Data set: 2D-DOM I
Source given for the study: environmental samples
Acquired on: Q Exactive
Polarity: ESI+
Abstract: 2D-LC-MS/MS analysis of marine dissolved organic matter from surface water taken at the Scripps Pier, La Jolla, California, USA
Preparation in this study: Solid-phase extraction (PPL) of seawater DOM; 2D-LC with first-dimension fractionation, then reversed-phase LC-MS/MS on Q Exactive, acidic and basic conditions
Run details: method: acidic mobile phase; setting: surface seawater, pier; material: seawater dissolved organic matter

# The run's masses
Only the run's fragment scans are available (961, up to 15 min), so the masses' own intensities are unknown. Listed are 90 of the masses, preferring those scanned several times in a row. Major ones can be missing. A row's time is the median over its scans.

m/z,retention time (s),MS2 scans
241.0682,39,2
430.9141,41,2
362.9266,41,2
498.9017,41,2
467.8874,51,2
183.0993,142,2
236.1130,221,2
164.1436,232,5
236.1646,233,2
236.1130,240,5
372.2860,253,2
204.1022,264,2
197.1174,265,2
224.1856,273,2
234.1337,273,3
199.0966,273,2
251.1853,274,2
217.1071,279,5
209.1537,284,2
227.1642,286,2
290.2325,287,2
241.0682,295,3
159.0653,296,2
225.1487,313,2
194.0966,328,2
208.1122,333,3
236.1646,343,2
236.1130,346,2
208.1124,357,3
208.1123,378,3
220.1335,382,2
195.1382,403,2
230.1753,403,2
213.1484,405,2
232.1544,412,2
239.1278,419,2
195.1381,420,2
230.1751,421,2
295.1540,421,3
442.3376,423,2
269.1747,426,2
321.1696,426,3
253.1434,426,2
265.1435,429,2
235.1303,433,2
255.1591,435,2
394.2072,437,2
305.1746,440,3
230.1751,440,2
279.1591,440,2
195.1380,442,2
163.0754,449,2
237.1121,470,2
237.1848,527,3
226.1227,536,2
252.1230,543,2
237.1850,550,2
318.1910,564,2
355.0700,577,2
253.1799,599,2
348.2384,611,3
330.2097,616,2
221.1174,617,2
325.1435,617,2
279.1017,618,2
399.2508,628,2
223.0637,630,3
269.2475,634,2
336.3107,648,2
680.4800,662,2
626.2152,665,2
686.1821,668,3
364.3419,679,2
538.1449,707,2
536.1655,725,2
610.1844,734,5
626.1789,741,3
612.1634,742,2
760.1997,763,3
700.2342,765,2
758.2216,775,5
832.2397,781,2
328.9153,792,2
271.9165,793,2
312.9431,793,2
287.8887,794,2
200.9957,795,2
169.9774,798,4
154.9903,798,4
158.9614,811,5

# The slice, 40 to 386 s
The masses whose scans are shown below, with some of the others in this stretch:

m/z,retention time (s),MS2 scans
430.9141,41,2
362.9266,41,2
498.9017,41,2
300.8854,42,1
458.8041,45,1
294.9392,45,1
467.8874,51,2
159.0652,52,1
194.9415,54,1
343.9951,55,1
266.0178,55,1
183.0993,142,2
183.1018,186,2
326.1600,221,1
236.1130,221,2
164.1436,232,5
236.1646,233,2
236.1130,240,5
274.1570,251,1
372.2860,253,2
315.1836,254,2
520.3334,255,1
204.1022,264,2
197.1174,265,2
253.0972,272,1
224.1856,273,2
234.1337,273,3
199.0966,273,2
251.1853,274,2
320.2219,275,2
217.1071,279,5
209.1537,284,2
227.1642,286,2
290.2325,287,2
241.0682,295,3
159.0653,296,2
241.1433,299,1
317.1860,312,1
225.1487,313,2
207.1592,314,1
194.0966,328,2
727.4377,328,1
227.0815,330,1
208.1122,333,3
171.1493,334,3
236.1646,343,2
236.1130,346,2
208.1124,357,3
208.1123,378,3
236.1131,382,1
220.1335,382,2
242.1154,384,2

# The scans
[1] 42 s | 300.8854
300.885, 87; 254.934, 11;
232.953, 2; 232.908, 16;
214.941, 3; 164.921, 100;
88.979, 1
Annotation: Likely inorganic or metal-containing ion. Confidence 0.80.

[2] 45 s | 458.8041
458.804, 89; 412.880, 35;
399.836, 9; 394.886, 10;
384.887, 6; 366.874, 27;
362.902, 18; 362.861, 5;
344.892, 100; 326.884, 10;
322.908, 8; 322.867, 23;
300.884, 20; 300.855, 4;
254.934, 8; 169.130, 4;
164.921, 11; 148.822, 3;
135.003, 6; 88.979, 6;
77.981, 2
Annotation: Likely inorganic or metal-containing ion. Confidence 0.80.

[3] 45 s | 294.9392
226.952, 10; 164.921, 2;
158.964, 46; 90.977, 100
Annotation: Likely salt cluster ion. Confidence 0.80.

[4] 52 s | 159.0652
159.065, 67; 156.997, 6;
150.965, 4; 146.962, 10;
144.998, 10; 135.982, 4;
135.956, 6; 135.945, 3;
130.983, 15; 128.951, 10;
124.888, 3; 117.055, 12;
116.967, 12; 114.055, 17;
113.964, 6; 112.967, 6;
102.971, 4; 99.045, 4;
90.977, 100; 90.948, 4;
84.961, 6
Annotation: Composition C7H11O4+; not identified further. This scan alone may not settle the call. Some main peaks are unassigned, so the spectrum may be mixed.

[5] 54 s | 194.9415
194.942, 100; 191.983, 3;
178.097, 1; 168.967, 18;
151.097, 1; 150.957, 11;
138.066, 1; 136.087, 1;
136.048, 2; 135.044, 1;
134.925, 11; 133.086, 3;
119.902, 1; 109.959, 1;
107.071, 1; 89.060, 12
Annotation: Unassigned.

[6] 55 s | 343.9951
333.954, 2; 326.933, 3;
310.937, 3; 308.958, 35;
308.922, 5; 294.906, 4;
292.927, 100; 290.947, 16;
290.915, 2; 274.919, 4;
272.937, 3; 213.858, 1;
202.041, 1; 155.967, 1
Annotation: Likely inorganic or metal-containing ion. Confidence 0.80.

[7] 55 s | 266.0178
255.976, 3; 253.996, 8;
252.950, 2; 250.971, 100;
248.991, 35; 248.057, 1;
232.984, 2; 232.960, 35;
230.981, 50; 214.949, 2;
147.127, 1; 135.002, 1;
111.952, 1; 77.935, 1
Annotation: Likely inorganic or metal-containing ion. Confidence 0.80.

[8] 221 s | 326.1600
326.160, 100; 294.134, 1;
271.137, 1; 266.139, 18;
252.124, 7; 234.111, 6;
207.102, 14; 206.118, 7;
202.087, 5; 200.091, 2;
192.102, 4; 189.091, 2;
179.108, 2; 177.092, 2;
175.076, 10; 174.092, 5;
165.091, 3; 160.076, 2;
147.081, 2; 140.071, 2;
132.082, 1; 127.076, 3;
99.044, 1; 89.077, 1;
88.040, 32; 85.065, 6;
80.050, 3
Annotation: C16H24NO6+; most likely C16H23NO6 as [M+H]+. No structure assigned. Confidence 0.86.
Assigned peaks:
  80.050 C5H6N+
  85.065 C5H9O+
  88.040 C3H6NO2+
  127.076 C7H11O2+
  132.082 C9H10N+
  140.071 C7H10NO2+
  147.081 C10H11O+
  160.076 C10H10NO+
  165.091 C10H13O2+
  174.092 C11H12NO+
  175.076 C11H11O2+
  177.092 C11H13O2+
  179.108 C11H15O2+
  189.091 C12H13O2+
  192.102 C11H14NO2+
  206.118 C12H16NO2+
  207.102 C12H15O3+
  252.124 C13H18NO4+
  266.139 C14H20NO4+
  294.134 C15H20NO5+
  326.160 C16H24NO6+ (precursor)

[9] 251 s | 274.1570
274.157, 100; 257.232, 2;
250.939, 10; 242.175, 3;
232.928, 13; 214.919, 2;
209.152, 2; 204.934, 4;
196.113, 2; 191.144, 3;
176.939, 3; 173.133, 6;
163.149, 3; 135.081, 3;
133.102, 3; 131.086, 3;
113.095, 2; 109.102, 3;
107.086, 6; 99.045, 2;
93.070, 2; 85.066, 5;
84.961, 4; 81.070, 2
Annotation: Small ions: 173.133 C13H17+, 135.081 C9H11O+, 133.102 C10H13+, 131.086 C10H11+, 109.102 C8H13+, 107.086 C8H11+, 99.045 C5H7O2+, 93.070 C7H9+, 85.066 C5H9O+, 81.070 C6H9+.

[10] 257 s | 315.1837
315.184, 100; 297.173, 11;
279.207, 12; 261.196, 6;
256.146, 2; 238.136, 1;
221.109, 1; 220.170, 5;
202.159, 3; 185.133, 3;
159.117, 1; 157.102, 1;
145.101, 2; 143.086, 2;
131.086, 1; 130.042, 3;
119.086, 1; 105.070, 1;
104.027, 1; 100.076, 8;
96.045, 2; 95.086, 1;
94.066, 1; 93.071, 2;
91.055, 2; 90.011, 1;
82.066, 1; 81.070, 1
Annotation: Neutral losses: H2O to 297.173, HCl to 279.207. Small ions: 159.117 C12H15+, 157.102 C12H13+, 145.101 C11H13+, 143.086 C11H11+, 131.086 C10H11+, 119.086 C9H11+, 105.070 C8H9+, 100.076 C5H10NO+, 96.045 C5H6NO+, 95.086 C7H11+, 94.066 C6H8N+, 93.071 C7H9+, 91.055 C7H7+, 82.066 C5H8N+, 81.070 C6H9+. Candidate ion formulas, none certain: C16H28ClN2O2+ 0.16.

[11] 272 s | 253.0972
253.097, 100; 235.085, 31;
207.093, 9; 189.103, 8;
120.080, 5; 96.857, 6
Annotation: C15H13N2O2+; most likely C15H12N2O2 as [M+H]+. No structure assigned.

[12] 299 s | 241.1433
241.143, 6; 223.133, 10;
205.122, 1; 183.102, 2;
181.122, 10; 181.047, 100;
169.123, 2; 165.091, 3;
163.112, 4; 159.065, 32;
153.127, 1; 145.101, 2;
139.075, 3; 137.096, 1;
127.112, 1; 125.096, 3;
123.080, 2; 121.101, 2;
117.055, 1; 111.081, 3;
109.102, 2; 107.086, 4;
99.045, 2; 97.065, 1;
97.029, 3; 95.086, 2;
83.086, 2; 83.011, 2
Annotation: Tentative composition C13H21O4+.

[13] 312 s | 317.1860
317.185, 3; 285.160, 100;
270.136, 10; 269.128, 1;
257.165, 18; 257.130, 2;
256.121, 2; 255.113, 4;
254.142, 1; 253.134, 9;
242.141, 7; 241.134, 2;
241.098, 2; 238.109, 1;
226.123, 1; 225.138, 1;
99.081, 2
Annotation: Tentatively Amquinate, CCCc1cc2c(O)c(C(=O)OC)cnc2cc1N(CC)CC or a related isomer (C18H24N2O3, [M+H]+). Confidence 0.52.
Candidates for C18H24N2O3 [M+H]+, with the chance of each:
  Amquinate, CCCc1cc2c(O)c(C(=O)OC)cnc2cc1N(CC)CC 19%
  CCC1=C(C)C(=O)NC1=Cc1[nH]c(C)c(C)c1CCC(=O)OC 8%
  other 73%
Assigned peaks:
  253.134 C16H17N2O+
  257.165 C16H21N2O+
  270.136 C16H18N2O2+•
  285.160 C17H21N2O2+
  317.185 C18H25N2O3+ (precursor)

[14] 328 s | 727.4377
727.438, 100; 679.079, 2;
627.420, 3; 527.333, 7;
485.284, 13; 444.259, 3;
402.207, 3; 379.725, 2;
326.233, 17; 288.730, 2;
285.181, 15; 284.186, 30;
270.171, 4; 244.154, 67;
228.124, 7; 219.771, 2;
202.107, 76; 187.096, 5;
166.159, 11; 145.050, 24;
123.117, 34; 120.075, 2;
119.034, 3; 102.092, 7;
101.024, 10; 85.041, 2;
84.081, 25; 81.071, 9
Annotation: Small ions: 166.159 C11H20N+, 145.050 C6H9O4+, 123.117 C9H15+, 102.092 C5H12NO+, 101.024 C4H5O3+, 84.081 C5H10N+, 81.071 C6H9+. Possible markers: 84.081 (lysine or pipecolate immonium). Candidate ion formulas, none certain: C37H63N2O12+ 0.17.

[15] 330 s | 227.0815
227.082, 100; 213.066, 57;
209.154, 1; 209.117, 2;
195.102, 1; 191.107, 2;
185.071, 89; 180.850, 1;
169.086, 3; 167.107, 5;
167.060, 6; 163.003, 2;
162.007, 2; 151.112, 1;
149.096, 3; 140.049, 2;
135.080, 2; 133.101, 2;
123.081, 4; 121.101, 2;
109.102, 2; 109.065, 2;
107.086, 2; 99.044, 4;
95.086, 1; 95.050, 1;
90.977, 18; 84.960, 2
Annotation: [M+H]+ of C13H10N2O2; best candidate, uncertain: methyl 9H-pyrido[3,4-b]indole-3-carboxylate, COC(=O)c1cc2c(cn1)[nH]c1ccccc12. Confidence 0.60.
Candidates for C13H10N2O2 [M+H]+, with the chance of each:
  methyl 9H-pyrido[3,4-b]indole-3-carboxylate, COC(=O)c1cc2c(cn1)[nH]c1ccccc12 60%
  COC(=O)c1nccc2c1[nH]c1ccccc12 12%
  other 28%
Assigned peaks:
  99.044 C5H7O2+
  167.060 C11H7N2+
  185.071 C11H9N2O+
  213.066 C12H9N2O2+
  227.082 C13H11N2O2+ (precursor)

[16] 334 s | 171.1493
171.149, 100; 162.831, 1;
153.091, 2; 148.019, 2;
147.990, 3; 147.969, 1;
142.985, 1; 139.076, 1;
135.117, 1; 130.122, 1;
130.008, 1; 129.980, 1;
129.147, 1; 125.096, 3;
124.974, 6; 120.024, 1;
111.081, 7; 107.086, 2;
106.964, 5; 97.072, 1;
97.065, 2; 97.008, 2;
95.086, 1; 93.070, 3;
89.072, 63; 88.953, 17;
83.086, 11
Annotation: C9H19N2O+; most likely C9H18N2O as [M+H]+. No structure assigned. Confidence 0.80.
Assigned peaks:
  83.086 C6H11+
  89.072 C3H9N2O+
  93.070 C7H9+
  111.081 C7H11O+
  125.096 C8H13O+
  171.149 C9H19N2O+ (precursor)

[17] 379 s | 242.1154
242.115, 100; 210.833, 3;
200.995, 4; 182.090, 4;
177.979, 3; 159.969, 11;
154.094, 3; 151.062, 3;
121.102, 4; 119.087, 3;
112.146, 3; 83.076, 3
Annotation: Composition C13H17NNaO2+; not identified further. Another ion of the same compound would help confirm this.

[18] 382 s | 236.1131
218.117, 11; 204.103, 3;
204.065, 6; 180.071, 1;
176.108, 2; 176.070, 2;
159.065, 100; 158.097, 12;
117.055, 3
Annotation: [M+NH4]+ of C9H14O6, probably triacetin, CC(=O)OCC(COC(C)=O)OC(C)=O. Confidence 0.79.
Candidates for C9H14O6 [M+NH4]+, with the chance of each:
  triacetin, CC(=O)OCC(COC(C)=O)OC(C)=O 79%
  1,1-diacetyloxypropan-2-yl acetate, CC(=O)OC(C)C(OC(C)=O)OC(C)=O 4%
  other 17%
Assigned peaks:
  159.065 C7H11O4+

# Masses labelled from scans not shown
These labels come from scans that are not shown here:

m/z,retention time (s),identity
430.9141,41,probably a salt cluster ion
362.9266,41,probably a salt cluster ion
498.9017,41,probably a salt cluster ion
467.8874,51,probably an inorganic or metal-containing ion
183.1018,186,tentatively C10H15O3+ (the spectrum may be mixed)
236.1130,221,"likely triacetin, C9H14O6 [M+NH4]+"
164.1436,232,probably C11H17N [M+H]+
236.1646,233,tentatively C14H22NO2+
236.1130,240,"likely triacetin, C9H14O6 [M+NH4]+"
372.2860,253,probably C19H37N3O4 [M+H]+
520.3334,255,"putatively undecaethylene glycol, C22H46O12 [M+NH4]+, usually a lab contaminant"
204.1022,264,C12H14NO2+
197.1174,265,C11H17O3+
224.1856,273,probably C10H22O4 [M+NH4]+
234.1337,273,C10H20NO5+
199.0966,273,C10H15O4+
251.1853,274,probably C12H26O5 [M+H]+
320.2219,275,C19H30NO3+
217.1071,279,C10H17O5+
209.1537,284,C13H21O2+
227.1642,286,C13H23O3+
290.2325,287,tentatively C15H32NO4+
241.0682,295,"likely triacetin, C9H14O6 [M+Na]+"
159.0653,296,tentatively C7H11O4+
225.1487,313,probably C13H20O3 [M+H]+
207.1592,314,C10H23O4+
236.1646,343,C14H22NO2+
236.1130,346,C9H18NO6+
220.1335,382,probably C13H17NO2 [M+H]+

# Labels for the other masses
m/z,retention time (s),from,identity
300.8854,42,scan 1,probably an inorganic or metal-containing ion
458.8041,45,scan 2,probably an inorganic or metal-containing ion
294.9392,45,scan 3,probably a salt cluster ion
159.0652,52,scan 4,probably C7H11O4+ (the spectrum may be mixed)
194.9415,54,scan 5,unknown
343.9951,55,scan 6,probably an inorganic or metal-containing ion
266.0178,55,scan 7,probably an inorganic or metal-containing ion
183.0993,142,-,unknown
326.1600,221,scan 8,probably C16H23NO6 [M+H]+
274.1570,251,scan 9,unknown
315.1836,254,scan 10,unknown
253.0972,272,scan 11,probably C15H12N2O2 [M+H]+
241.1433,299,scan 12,tentatively C13H21O4+
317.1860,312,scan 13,"tentatively Amquinate or an isomer, C18H24N2O3 [M+H]+"
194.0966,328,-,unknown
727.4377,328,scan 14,unknown
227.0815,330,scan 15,"tentatively methyl 9H-pyrido[3,4-b]indole-3-carboxylate, C13H10N2O2 [M+H]+"
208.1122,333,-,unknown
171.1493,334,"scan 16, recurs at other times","probably C9H18N2O [M+H]+ (perhaps background, or a peak's tail)"
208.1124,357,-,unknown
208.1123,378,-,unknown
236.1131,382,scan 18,"likely triacetin, C9H14O6 [M+NH4]+"
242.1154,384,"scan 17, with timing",probably [M+Na]+ of the molecule that gives 220.1335 (C13H17NO2)

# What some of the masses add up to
- At 382 s, 2 masses probably come from one molecule, C13H17NO2: 220.1335 [M+H]+ and 242.1154 [M+Na]+.